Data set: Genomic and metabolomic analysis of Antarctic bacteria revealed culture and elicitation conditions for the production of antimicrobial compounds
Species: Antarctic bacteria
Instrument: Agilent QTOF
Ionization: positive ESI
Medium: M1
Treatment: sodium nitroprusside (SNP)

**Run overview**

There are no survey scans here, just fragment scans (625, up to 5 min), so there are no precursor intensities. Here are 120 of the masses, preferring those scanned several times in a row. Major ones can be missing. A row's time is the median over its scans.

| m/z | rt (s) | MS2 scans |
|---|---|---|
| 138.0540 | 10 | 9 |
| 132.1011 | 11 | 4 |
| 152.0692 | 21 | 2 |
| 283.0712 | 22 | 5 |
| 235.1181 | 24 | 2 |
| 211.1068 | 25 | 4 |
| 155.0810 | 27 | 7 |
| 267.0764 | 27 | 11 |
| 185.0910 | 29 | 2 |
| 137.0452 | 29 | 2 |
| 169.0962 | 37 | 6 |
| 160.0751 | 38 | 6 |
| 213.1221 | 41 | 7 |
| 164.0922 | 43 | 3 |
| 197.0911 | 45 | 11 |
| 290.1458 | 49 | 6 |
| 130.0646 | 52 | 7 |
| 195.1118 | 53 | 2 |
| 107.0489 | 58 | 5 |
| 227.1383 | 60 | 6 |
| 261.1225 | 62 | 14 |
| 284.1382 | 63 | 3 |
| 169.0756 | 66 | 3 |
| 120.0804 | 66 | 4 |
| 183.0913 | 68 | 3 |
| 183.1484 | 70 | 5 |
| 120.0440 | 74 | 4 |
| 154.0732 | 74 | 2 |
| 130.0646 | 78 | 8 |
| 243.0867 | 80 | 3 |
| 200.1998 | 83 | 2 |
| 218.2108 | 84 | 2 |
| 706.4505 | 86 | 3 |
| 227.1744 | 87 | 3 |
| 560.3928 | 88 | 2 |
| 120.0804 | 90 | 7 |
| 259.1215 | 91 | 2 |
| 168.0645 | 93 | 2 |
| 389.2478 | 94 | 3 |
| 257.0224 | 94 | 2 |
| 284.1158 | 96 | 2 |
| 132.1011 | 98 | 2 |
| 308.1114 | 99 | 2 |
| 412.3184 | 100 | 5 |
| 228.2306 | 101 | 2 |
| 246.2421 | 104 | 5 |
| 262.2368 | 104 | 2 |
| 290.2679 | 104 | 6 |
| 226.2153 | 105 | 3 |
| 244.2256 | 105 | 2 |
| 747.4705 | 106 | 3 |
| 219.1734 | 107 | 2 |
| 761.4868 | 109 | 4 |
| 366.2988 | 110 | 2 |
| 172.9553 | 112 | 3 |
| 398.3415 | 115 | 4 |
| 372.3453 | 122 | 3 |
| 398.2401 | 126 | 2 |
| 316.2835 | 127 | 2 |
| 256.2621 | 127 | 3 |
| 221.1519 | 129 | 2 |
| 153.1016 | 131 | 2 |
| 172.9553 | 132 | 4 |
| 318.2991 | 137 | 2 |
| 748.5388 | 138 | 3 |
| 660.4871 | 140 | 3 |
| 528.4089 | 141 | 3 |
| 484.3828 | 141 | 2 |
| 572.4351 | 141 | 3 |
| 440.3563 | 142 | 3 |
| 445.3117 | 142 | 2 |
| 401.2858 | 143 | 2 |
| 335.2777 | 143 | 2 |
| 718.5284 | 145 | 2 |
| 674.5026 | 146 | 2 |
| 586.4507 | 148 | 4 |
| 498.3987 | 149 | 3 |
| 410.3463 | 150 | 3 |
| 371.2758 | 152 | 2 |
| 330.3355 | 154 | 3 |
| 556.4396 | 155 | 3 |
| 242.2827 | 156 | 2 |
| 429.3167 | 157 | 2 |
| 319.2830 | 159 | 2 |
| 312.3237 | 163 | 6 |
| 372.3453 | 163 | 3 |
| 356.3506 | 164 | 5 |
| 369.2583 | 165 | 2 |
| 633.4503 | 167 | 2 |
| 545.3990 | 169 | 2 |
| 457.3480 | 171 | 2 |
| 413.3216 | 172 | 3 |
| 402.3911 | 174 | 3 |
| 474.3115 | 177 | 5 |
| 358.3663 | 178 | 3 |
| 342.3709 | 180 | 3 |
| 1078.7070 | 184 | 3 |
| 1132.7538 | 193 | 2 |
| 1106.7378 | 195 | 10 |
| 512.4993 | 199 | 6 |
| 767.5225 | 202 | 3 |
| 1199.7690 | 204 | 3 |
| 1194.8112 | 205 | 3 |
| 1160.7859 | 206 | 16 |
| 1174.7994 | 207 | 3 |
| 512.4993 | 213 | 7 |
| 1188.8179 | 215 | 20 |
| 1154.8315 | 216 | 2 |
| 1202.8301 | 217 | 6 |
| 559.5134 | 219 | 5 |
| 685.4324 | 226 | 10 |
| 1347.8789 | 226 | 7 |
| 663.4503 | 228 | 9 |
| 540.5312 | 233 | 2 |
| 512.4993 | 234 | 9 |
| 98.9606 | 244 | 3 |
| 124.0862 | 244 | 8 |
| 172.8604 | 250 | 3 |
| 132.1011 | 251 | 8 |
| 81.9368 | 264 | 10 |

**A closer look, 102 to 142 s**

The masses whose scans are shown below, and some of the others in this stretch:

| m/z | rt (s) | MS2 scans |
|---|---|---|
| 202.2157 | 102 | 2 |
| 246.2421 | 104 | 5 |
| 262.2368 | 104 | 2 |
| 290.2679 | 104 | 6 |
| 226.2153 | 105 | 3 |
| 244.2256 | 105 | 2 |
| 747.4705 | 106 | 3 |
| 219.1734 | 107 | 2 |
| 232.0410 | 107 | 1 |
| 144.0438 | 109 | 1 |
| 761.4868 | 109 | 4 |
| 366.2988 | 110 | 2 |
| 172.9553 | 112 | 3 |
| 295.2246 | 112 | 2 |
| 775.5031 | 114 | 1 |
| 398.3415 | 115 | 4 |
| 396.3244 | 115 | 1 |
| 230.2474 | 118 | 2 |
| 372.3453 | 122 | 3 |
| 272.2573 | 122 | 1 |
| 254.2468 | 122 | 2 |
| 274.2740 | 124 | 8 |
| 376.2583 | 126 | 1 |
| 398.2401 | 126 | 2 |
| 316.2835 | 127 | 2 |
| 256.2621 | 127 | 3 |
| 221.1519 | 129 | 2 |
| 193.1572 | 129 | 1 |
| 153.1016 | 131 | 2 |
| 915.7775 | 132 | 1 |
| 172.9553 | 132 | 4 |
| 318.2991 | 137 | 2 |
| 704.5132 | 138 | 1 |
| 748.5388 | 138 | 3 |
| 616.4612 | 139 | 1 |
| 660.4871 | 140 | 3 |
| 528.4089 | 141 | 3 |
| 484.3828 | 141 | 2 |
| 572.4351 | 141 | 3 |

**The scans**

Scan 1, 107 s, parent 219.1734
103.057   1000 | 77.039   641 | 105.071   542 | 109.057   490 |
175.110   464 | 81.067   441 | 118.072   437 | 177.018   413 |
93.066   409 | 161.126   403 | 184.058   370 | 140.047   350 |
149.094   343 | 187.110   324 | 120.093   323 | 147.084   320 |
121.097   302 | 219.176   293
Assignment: Ion formula C15H23O+; adduct and structure open. Some main peaks are unassigned, so the spectrum may be mixed.

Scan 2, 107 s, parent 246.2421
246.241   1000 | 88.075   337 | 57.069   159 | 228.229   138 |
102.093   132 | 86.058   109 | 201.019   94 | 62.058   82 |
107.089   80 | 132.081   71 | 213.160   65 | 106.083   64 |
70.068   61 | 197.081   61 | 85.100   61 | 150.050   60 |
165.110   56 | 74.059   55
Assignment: Ion formula C14H32NO2+; adduct and structure open.

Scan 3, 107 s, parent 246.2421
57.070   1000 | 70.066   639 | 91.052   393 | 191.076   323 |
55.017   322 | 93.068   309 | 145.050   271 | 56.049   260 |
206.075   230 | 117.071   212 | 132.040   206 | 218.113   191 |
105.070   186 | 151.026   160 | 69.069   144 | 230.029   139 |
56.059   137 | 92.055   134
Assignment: Ion formula C14H32NO2+; adduct and structure open.

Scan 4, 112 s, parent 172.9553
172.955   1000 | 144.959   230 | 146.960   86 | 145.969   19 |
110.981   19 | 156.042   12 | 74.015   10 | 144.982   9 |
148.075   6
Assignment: Best ion formula, uncertain: C7H3Cl2O+.
Assigned peaks:
m/z 172.955 precursor
m/z 144.959 C6H3Cl2+ loss of CO

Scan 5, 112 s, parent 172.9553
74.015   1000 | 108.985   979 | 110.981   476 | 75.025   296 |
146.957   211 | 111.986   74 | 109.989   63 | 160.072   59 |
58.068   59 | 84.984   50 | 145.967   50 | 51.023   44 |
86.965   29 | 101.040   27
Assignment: Best ion formula, uncertain: C7H3Cl2O+. Possibly formed in the source.

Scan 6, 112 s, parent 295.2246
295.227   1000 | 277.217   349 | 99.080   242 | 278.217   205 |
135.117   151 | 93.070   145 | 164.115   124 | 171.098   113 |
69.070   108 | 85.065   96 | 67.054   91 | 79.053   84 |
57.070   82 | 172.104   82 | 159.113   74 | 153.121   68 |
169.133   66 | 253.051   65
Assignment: Ion formula C18H31O3+; adduct and structure open.
Assigned peaks:
m/z 295.227 precursor
m/z 277.217 C18H29O2+ loss of H2O
m/z 135.117 C10H15+
m/z 99.080 C6H11O+
m/z 93.070 C7H9+
m/z 85.065 C5H9O+
m/z 79.053 C6H7+
m/z 69.070 C5H9+
m/z 67.054 C5H7+
m/z 57.070 C4H9+

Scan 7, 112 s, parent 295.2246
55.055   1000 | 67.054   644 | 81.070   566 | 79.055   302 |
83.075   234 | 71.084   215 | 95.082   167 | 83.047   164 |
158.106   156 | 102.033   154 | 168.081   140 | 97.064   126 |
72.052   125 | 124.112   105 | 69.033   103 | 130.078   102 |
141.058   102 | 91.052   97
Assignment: Ion formula C18H31O3+; adduct and structure open.
Assigned peaks:
m/z 97.064 C6H9O+
m/z 81.070 C6H9+
m/z 79.055 C6H7+
m/z 71.084 C5H11+
m/z 69.033 C4H5O+
m/z 67.054 C5H7+
m/z 55.055 C4H7+

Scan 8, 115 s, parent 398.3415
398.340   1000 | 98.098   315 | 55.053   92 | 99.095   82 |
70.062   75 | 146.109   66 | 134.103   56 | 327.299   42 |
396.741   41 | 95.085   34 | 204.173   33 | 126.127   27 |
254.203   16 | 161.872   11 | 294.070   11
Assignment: Ion C27H44NO+, likely [M+H]+ of C27H43NO; structure open. Likely class: Steroids and steroid derivatives.
Assigned peaks:
m/z 398.340 precursor
m/z 204.173 C14H22N+
m/z 126.127 C8H16N+
m/z 98.098 C6H12N+
m/z 95.085 C7H11+
m/z 55.053 C4H7+
Structure candidates for C27H43NO [M+H]+, most likely first:
Solanidine, CC1CCC2C(C)C3C(CC4C5CC=C6CC(O)CCC6(C)C5CCC43C)N2C1 0.43
CC1CCC2C(C)C3C(CC4C5CCC6=CC(O)CCC6(C)C5CCC43C)N2C1 0.05
Veralinine, CC1CCC(C(C)C2(C)CCC3C2=CCC2C3CC=C3CC(O)CCC32C)NC1 0.04
other 0.48

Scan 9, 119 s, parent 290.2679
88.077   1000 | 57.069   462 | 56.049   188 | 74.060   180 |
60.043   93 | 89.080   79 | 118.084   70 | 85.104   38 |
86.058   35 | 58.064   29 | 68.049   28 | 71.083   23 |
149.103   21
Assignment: Ion formula C16H36NO3+; adduct and structure open. Likely class: Organonitrogen compounds.
Assigned peaks:
m/z 118.084 C5H12NO2+
m/z 88.077 C4H10NO+
m/z 74.060 C3H8NO+
m/z 60.043 C2H6NO+
m/z 57.069 C4H9+
m/z 56.049 C3H6N+

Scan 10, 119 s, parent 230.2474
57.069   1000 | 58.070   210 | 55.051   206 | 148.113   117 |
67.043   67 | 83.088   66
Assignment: Best ion formula, uncertain: C14H32NO+.
Assigned peaks:
m/z 57.069 C4H9+

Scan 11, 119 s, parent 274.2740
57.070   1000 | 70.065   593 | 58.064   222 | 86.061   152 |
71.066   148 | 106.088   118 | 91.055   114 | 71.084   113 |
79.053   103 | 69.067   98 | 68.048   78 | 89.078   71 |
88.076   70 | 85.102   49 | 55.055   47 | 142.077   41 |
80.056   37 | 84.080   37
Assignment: Ion formula C16H36NO2+; adduct and structure open.
Assigned peaks:
m/z 88.076 C4H10NO+
m/z 86.061 C4H8NO+
m/z 85.102 C6H13+
m/z 79.053 C6H7+
m/z 71.084 C5H11+
m/z 70.065 C4H8N+
m/z 68.048 C4H6N+
m/z 58.064 C3H8N+
m/z 57.070 C4H9+
m/z 55.055 C4H7+
Structure candidates, most likely first:
Lauryldiethanolamine, CCCCCCCCCCCCN(CCO)CCO as [M+H]+ 0.31
2-[2-ethyldecyl(2-hydroxyethyl)amino]ethanol, CCCCCCCCC(CC)CN(CCO)CCO as [M+H]+ 0.05
Palmitic acid, CCCCCCCCCCCCCCCC(=O)O as [M+NH4]+ 0.04
other 0.60

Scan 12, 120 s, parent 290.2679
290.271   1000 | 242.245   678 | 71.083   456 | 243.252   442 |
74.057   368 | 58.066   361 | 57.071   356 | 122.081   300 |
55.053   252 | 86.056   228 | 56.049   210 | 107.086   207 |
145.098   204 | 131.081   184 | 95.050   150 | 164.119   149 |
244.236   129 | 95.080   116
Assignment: Best ion formula, uncertain: C16H36NO3+.
Assigned peaks:
m/z 290.271 precursor
m/z 242.245 C15H32NO+ loss of CH4O2
m/z 122.081 C4H12NO3+
m/z 107.086 C8H11+
m/z 95.050 C6H7O+
m/z 58.066 C3H8N+
m/z 57.071 C4H9+
m/z 56.049 C3H6N+
m/z 55.053 C4H7+
Structure candidates for C16H32O3 [M+NH4]+, most likely first:
16-hydroxypalmitic acid, O=C(O)CCCCCCCCCCCCCCCO 0.07
hydroxyhexadecanoate, CCCCCCCCCCCCCCC(O)C(=O)O 0.04
other 0.89

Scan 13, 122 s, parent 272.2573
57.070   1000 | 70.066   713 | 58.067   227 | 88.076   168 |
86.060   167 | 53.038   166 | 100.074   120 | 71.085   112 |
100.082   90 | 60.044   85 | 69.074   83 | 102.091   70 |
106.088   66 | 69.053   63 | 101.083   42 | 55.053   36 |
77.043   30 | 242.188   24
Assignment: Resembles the [M+H]+ spectrum of Lauryldiethanolamine (CCCCCCCCCCCCN(CCO)CCO, m/z 274.2741); the precursor differs by -H2. 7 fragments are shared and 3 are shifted. Formula C16H33NO2, [M+H]+. Likely change: two fewer hydrogens (one more ring or double bond). Treat the relationship as a lead only.
Assigned peaks:
m/z 102.091 C5H12NO+
m/z 88.076 C4H10NO+
m/z 86.060 C4H8NO+
m/z 71.085 C5H11+
m/z 70.066 C4H8N+
m/z 60.044 C2H6NO+
m/z 57.070 C4H9+
m/z 55.053 C4H7+
m/z 53.038 C4H5+

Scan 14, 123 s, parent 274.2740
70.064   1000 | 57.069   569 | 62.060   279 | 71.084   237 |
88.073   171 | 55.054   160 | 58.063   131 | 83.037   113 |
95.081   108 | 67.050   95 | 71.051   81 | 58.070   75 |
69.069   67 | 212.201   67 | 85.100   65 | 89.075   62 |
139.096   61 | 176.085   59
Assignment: Ion C16H36NO2+, likely [M+H]+ of C16H35NO2; structure open. Likely class: Fatty Acyls.
Assigned peaks:
m/z 212.201 C13H26NO+
m/z 85.100 C6H13+
m/z 71.084 C5H11+
m/z 70.064 C4H8N+
m/z 69.069 C5H9+
m/z 62.060 C2H8NO+
m/z 57.069 C4H9+
m/z 55.054 C4H7+
Structure candidates, most likely first:
Lauryldiethanolamine, CCCCCCCCCCCCN(CCO)CCO as [M+H]+ 0.34
Palmitic acid, CCCCCCCCCCCCCCCC(=O)O as [M+NH4]+ 0.13
Methyl pentadecanoate, CCCCCCCCCCCCCCC(=O)OC as [M+NH4]+ 0.04
other 0.49

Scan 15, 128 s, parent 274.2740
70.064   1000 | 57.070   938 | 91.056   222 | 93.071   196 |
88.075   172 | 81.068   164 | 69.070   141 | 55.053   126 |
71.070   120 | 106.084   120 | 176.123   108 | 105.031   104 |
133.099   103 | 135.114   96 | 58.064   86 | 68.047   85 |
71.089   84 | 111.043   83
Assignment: Ion C16H36NO2+, likely [M+H]+ of C16H35NO2; structure open. Likely class: Fatty Acyls.
Assigned peaks:
m/z 106.084 C4H12NO2+
m/z 93.071 C7H9+
m/z 88.075 C4H10NO+
m/z 70.064 C4H8N+
m/z 69.070 C5H9+
m/z 58.064 C3H8N+
m/z 57.070 C4H9+
m/z 55.053 C4H7+
Structure candidates, most likely first:
Lauryldiethanolamine, CCCCCCCCCCCCN(CCO)CCO as [M+H]+ 0.34
Palmitic acid, CCCCCCCCCCCCCCCC(=O)O as [M+NH4]+ 0.08
other 0.58

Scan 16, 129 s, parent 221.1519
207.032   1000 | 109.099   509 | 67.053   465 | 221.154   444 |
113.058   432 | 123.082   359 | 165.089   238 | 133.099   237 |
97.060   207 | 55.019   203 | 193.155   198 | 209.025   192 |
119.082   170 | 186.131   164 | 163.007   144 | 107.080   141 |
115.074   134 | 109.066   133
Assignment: Best ion formula, uncertain: C14H21O2+. Some main peaks are unassigned, so the spectrum may be mixed.

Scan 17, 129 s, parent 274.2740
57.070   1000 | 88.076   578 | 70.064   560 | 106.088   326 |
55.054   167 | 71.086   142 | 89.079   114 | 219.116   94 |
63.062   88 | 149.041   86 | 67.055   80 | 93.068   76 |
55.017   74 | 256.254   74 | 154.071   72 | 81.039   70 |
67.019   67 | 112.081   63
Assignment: Ion C16H36NO2+, likely [M+H]+ of C16H35NO2; structure open.
Assigned peaks:
m/z 93.068 C7H9+
m/z 88.076 C4H10NO+
m/z 71.086 C5H11+
m/z 70.064 C4H8N+
m/z 67.055 C5H7+
m/z 57.070 C4H9+
m/z 55.054 C4H7+
m/z 55.017 C3H3O+
Structure candidates, most likely first:
Lauryldiethanolamine, CCCCCCCCCCCCN(CCO)CCO as [M+H]+ 0.34
Palmitic acid, CCCCCCCCCCCCCCCC(=O)O as [M+NH4]+ 0.07
other 0.59

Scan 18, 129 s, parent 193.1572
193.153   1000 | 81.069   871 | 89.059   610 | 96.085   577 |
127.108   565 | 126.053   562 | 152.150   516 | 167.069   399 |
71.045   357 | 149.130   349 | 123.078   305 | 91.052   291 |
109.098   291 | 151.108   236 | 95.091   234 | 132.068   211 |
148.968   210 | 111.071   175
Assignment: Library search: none. Formula: undetermined.

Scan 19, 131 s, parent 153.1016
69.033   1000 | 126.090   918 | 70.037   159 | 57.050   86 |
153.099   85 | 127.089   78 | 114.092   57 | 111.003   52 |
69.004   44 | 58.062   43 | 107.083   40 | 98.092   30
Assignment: Best ion formula, uncertain: C8H13N2O+. A better scan would help confirm this.
Assigned peaks:
m/z 126.090 C7H12NO+ loss of HCN
m/z 114.092 C6H12NO+ loss of C2HN
m/z 69.033 C4H5O+ loss of C4H8N2

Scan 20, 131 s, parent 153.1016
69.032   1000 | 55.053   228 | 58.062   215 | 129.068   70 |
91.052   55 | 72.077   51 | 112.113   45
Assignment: Ion C8H13N2O+, likely [M+H]+ of C8H12N2O; structure open.
Assigned peaks:
m/z 69.032 C4H5O+ loss of C4H8N2
m/z 55.053 C4H7+ loss of C4H6N2O

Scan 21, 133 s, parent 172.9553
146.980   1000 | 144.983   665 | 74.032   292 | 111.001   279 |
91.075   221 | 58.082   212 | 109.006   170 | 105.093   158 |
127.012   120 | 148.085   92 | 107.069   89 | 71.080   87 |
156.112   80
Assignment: Likely inorganic or metal-containing ion.

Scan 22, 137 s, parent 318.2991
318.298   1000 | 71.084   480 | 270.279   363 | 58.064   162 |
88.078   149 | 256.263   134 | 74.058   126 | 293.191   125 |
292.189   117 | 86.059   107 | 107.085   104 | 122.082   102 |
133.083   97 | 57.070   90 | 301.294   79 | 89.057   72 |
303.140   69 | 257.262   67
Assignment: Best ion formula, uncertain: C18H40NO3+.
Assigned peaks:
m/z 318.298 precursor
m/z 270.279 C17H36NO+ loss of CH4O2
m/z 256.263 C16H34NO+ loss of C2H6O2
m/z 122.082 C4H12NO3+
m/z 107.085 C8H11+
m/z 86.059 C4H8NO+
m/z 71.084 C5H11+
m/z 58.064 C3H8N+
m/z 57.070 C4H9+
Structure candidates for C18H36O3 [M+NH4]+, most likely first:
2-hydroxyoctadecanoate, CCCCCCCCCCCCCCCCC(O)C(=O)O 0.11
10(S)-Hydroxyoctadecanoic acid, CCCCCCCCC(O)CCCCCCCCC(=O)O 0.10
7-hydroxyoctadecanoic acid, CCCCCCCCCCCC(O)CCCCCC(=O)O 0.08
dodecyl 6-hydroxyhexanoate, CCCCCCCCCCCCOC(=O)CCCCCO 0.05
other 0.66

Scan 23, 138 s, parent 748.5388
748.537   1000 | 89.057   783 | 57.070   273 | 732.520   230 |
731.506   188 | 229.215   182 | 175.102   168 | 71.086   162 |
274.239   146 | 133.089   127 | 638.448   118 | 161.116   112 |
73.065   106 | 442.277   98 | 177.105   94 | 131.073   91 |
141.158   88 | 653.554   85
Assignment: Best ion formula, uncertain: C36H78NO14+. A better scan would help confirm this.

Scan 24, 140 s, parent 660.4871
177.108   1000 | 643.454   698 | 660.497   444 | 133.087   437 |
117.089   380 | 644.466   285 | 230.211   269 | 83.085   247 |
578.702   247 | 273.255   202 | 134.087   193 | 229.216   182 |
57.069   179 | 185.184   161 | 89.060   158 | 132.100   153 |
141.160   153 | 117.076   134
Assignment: Best ion formula, uncertain: C32H70NO12+.

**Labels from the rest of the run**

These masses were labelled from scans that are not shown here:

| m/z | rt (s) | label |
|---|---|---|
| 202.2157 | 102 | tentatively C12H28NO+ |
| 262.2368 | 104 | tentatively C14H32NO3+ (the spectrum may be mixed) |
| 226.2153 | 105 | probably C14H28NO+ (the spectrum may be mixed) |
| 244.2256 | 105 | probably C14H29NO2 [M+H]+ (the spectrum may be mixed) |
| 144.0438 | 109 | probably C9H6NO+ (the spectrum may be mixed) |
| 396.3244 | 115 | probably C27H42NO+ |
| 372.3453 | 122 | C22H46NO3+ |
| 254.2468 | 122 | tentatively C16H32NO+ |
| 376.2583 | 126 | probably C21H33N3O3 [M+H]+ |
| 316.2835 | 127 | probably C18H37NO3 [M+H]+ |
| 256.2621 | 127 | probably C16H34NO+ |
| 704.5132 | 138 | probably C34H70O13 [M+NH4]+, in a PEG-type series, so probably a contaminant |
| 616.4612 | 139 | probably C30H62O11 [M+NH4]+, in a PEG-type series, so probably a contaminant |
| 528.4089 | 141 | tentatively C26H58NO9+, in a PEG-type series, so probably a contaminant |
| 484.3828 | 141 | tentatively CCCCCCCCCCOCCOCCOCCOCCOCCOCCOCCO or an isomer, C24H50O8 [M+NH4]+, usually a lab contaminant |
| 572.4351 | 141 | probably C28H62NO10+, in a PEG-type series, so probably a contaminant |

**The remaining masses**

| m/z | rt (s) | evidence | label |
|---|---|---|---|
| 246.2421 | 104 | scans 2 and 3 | probably C14H32NO2+ |
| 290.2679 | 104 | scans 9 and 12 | C16H36NO3+ |
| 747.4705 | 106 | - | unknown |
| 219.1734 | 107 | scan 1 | probably C15H23O+ (the spectrum may be mixed) |
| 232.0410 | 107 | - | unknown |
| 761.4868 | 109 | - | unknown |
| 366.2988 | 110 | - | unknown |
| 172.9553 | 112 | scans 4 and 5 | tentatively C7H3Cl2O+ |
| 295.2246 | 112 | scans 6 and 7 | C18H31O3+ |
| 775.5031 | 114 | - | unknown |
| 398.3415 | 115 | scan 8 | probably C27H43NO [M+H]+ |
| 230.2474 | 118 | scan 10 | tentatively C14H32NO+ |
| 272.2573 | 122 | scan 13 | probably C16H33NO2 [M+H]+ |
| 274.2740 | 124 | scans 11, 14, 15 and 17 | probably C16H35NO2 [M+H]+ |
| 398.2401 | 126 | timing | probably [M+Na]+ of the molecule that gives 376.2583 (C21H33N3O3) |
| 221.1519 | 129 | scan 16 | tentatively C14H21O2+ (the spectrum may be mixed) |
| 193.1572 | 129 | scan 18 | unknown |
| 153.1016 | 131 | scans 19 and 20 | probably C8H12N2O [M+H]+ |
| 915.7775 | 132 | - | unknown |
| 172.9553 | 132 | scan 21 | probably an inorganic or metal-containing ion |
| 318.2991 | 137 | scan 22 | tentatively C18H40NO3+ |
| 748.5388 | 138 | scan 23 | tentatively C36H78NO14+, in a PEG-type series, so probably a contaminant |
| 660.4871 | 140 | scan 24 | tentatively C32H70NO12+, in a PEG-type series, so probably a contaminant |

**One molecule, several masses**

- At 126 s, 2 masses probably come from one molecule, C21H33N3O3: 376.2583 [M+H]+ and 398.2401 [M+Na]+.